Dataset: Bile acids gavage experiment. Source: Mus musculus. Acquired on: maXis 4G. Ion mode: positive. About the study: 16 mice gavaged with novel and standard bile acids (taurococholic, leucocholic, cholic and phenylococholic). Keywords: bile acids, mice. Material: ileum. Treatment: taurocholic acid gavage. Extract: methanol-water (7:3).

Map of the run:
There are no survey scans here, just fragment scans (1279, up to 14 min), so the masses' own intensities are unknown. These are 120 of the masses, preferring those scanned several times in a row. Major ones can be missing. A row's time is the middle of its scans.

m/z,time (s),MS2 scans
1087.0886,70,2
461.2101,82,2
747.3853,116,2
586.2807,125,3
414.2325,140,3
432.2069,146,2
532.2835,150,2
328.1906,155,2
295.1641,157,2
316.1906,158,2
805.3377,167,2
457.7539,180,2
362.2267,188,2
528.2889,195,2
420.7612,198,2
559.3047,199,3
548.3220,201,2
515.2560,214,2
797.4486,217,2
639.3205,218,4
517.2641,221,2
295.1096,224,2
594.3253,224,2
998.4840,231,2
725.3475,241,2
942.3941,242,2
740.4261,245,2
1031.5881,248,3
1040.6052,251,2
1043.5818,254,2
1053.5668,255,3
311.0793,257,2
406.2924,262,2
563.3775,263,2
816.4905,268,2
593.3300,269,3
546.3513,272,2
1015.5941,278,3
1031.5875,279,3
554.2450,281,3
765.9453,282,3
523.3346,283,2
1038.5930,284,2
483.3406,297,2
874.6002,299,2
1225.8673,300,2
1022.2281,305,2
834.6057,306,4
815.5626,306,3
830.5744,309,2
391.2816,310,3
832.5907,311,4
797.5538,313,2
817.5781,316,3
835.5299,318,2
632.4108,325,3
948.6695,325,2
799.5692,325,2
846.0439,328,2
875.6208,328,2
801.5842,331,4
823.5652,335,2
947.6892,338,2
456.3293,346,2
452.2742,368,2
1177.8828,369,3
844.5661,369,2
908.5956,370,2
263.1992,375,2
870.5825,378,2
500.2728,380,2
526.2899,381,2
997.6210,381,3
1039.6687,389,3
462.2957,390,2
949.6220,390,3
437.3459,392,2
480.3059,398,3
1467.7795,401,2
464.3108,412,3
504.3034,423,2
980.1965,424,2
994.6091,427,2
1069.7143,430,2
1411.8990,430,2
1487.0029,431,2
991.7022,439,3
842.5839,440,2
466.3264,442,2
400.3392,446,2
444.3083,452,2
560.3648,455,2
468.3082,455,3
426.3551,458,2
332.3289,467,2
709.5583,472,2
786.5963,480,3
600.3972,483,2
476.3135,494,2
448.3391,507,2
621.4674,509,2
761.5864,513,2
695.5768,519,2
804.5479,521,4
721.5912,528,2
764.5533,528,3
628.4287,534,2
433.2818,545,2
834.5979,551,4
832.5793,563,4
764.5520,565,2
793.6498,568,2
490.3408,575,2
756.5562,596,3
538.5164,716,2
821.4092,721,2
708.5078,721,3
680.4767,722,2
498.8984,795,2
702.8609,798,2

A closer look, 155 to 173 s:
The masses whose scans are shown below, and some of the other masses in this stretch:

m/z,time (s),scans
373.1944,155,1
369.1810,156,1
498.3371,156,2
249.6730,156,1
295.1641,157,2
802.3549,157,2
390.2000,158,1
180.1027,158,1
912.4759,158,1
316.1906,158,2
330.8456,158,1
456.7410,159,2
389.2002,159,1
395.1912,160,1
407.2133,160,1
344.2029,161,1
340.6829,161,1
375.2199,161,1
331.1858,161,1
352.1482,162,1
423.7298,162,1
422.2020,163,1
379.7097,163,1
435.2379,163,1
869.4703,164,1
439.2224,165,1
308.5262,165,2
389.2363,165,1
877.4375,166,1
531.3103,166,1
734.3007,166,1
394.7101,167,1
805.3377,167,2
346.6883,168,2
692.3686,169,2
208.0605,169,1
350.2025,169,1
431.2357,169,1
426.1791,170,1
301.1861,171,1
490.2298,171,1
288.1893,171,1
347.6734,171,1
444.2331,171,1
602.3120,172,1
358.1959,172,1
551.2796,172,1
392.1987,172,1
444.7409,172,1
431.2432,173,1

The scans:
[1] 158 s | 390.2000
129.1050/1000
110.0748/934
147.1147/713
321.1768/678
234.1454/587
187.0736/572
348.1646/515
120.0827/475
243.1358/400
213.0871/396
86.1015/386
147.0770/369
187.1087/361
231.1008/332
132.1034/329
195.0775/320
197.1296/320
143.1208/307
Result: Small ions: 147.0770 C5H11N2O3+. Formula: undetermined. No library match.

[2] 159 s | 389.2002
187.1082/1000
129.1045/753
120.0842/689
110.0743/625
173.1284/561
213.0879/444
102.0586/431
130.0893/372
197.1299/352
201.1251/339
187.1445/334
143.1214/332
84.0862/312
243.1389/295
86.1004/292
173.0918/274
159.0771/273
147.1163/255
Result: Ion formula probably C16H29N4O7+. This scan alone may not settle the call.

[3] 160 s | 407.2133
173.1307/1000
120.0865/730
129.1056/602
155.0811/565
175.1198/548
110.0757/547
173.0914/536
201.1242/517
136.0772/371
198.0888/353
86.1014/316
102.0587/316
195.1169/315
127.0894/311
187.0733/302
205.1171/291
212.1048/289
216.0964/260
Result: Formula: undetermined. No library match.

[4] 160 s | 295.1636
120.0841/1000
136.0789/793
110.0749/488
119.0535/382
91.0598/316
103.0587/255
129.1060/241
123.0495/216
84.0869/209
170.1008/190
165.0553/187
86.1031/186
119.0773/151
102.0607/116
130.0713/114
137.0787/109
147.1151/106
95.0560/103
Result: C15H23N2O4+; most likely C15H22N2O4 as [M+H]+. No structure assigned. Much of the strong signal is not assigned to this ion.

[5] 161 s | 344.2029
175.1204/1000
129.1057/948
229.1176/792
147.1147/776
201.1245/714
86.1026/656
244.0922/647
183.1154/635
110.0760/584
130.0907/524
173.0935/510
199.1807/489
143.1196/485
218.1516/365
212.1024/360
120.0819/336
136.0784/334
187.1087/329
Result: Formula: undetermined. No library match.

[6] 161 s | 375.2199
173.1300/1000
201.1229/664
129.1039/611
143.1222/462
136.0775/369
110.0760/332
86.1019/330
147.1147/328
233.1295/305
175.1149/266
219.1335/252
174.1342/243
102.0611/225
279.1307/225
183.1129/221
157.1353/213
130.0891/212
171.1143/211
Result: Formula: undetermined. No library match.

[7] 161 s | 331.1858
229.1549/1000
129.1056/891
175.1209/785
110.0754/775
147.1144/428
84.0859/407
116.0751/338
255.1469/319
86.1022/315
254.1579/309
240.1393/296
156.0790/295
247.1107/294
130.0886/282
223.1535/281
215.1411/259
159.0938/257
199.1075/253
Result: Formula: undetermined. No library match.

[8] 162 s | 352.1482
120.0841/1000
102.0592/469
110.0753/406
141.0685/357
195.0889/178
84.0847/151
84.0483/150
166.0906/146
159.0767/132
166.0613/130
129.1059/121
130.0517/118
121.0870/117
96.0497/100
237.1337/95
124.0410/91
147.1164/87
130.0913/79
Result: The ion is C16H22N3O6+. This scan alone may not settle the call. Much of the strong signal is not assigned to this ion.

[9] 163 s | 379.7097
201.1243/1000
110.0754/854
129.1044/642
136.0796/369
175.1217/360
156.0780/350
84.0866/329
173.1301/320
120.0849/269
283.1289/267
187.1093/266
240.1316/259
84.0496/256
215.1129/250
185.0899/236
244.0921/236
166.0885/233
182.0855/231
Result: Formula: undetermined. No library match.

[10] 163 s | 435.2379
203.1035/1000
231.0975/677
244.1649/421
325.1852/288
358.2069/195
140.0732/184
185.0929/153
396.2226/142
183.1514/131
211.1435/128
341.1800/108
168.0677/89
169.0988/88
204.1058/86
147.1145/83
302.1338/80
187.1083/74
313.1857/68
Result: Reads as magnesium adduct ion (MgC15H38N3O8Na+).

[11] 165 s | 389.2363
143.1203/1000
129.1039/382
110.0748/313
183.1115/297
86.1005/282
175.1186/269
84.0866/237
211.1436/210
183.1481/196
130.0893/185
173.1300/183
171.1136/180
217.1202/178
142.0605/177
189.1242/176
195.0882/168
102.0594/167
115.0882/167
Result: Ion formula probably C17H33N4O6+. This scan alone may not settle the call.

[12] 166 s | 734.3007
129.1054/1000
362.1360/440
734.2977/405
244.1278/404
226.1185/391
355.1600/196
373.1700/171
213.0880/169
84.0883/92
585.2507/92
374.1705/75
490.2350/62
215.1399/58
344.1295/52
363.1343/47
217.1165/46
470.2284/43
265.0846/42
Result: Assigned ions: 226.1185 C10H16N3O3+, 215.1399 C10H19N2O3+. C29H48N7O13S+; most likely C29H47N7O13S as [M+H]+. No structure assigned.

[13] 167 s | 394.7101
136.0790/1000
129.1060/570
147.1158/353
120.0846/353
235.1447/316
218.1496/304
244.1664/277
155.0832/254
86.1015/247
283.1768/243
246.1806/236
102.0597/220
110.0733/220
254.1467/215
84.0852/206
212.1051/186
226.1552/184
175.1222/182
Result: Formula: undetermined. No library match.

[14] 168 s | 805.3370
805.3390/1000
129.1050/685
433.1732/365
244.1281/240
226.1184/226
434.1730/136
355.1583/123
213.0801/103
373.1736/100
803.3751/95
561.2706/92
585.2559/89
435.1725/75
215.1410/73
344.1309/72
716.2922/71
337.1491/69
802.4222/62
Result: Ion formula probably C32H53N8O14S+.

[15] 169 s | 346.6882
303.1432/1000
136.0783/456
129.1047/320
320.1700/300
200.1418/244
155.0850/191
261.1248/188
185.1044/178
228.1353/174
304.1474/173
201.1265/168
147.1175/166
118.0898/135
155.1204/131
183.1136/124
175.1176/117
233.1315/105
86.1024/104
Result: Formula: undetermined. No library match.

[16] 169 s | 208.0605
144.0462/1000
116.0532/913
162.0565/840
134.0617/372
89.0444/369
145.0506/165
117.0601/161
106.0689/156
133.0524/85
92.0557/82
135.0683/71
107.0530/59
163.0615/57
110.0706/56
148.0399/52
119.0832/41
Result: Ion formula probably C11H6N5+. May be an in-source fragment. Much of the strong signal is not assigned to this ion.

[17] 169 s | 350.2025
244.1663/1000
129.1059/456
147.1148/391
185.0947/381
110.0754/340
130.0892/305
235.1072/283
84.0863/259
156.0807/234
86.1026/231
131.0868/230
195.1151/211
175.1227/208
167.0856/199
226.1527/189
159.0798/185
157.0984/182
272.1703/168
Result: Formula: undetermined. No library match.

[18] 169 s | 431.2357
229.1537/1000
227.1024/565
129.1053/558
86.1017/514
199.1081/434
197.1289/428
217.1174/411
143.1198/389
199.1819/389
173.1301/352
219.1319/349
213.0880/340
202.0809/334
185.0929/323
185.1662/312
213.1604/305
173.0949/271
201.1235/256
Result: Formula: undetermined. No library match.

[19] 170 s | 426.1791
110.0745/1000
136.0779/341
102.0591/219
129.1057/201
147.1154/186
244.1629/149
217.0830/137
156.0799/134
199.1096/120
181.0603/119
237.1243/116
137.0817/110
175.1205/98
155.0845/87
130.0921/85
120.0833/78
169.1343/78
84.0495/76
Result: Small ions: 169.1343 C9H17N2O+. Formula: undetermined. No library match.

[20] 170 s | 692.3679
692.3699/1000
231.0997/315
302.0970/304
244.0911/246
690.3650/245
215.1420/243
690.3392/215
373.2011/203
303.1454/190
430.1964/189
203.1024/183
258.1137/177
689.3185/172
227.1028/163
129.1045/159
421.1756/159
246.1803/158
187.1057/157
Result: Ion formula probably C31H50N9O9+. The call may need more than this one scan.

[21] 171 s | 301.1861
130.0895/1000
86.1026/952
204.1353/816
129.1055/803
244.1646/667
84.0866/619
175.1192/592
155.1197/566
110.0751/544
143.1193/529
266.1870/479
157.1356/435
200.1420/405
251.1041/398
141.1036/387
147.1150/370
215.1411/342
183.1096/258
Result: Formula: undetermined. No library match.

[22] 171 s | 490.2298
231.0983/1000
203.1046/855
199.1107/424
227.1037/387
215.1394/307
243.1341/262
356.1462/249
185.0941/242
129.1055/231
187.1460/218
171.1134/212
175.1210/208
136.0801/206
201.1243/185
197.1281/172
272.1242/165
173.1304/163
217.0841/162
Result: Small ions: 171.1134 C8H15N2O2+. Formula: undetermined. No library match.

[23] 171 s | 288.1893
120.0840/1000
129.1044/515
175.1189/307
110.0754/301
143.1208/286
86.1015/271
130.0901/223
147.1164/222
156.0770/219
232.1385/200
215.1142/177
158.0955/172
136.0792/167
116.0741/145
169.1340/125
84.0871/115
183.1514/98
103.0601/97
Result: Formula: undetermined. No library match.

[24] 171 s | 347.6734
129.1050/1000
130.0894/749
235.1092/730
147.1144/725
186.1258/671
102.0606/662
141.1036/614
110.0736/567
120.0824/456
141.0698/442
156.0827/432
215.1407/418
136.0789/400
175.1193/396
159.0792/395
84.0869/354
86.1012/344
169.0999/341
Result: Small ions: 141.0698 C11H9+. Formula: undetermined. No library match.

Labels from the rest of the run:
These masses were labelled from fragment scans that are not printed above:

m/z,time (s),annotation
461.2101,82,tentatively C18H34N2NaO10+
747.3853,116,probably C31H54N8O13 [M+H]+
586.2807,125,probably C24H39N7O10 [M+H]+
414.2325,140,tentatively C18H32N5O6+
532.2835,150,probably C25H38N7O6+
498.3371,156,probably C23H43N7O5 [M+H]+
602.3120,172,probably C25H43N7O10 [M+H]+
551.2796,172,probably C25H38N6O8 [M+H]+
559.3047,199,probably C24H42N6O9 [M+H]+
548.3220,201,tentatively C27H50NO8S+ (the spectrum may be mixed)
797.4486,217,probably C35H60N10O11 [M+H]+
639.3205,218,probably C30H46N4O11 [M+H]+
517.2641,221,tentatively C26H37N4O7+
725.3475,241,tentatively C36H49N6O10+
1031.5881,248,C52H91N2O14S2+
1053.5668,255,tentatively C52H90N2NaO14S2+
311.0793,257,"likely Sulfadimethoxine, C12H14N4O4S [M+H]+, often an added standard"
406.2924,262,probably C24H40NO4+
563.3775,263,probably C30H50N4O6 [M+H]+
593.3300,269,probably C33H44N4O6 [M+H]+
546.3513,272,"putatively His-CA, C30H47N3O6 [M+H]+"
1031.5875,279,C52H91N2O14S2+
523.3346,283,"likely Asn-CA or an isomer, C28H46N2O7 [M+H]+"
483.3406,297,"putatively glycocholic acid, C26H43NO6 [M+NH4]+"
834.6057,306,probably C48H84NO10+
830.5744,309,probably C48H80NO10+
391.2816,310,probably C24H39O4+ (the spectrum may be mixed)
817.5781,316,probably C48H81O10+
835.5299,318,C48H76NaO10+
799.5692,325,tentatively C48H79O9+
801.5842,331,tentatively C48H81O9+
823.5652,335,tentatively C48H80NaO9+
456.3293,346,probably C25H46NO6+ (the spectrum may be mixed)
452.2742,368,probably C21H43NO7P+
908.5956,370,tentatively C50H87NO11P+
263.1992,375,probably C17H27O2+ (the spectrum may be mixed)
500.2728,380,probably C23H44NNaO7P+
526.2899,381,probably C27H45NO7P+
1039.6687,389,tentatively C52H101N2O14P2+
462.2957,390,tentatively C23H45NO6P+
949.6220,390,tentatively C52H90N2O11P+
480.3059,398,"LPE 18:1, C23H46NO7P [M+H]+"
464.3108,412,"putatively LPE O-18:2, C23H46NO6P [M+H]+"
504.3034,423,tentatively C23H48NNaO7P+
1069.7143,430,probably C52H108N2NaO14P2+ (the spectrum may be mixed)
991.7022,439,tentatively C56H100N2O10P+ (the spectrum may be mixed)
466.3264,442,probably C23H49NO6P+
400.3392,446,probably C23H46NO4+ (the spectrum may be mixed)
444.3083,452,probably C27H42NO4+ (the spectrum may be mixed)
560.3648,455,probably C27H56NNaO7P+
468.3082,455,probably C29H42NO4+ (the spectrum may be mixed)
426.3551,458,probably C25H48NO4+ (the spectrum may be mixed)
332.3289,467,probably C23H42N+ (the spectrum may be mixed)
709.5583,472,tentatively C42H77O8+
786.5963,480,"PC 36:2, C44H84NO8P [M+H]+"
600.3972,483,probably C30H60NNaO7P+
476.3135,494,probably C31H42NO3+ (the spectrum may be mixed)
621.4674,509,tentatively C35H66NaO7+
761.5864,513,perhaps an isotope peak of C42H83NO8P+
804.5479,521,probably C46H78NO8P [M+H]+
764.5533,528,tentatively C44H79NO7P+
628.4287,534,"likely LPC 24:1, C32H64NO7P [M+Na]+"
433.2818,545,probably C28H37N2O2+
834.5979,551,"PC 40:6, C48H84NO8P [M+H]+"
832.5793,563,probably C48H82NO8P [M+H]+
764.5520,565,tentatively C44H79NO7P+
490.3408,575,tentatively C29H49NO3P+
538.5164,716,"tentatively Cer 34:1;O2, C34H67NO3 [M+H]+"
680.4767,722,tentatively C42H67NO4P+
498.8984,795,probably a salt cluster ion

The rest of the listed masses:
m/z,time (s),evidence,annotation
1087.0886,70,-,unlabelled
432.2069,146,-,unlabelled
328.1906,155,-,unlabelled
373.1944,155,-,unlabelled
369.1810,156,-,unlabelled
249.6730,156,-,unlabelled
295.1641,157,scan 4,probably C15H22N2O4 [M+H]+ (the spectrum may be mixed)
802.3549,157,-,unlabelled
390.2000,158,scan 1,unlabelled
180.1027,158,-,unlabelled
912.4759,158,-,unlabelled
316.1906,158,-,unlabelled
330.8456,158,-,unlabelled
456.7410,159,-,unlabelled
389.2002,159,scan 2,tentatively C16H29N4O7+
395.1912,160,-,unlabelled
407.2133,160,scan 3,unlabelled
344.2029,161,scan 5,unlabelled
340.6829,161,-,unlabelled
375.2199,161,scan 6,unlabelled
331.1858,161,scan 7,unlabelled
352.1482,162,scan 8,probably C16H22N3O6+ (the spectrum may be mixed)
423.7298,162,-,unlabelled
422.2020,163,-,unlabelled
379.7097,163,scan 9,unlabelled
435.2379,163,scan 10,probably a magnesium adduct ion
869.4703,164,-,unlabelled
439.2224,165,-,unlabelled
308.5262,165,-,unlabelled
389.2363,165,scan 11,tentatively C17H33N4O6+
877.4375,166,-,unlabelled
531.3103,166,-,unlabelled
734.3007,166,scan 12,probably C29H47N7O13S [M+H]+
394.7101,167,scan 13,unlabelled
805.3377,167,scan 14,tentatively C32H53N8O14S+
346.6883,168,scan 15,unlabelled
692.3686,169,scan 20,tentatively C31H50N9O9+
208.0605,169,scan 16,tentatively C11H6N5+ (the spectrum may be mixed)
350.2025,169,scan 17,unlabelled
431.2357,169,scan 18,unlabelled
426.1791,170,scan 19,unlabelled
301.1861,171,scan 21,unlabelled
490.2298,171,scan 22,unlabelled
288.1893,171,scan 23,unlabelled
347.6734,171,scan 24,unlabelled
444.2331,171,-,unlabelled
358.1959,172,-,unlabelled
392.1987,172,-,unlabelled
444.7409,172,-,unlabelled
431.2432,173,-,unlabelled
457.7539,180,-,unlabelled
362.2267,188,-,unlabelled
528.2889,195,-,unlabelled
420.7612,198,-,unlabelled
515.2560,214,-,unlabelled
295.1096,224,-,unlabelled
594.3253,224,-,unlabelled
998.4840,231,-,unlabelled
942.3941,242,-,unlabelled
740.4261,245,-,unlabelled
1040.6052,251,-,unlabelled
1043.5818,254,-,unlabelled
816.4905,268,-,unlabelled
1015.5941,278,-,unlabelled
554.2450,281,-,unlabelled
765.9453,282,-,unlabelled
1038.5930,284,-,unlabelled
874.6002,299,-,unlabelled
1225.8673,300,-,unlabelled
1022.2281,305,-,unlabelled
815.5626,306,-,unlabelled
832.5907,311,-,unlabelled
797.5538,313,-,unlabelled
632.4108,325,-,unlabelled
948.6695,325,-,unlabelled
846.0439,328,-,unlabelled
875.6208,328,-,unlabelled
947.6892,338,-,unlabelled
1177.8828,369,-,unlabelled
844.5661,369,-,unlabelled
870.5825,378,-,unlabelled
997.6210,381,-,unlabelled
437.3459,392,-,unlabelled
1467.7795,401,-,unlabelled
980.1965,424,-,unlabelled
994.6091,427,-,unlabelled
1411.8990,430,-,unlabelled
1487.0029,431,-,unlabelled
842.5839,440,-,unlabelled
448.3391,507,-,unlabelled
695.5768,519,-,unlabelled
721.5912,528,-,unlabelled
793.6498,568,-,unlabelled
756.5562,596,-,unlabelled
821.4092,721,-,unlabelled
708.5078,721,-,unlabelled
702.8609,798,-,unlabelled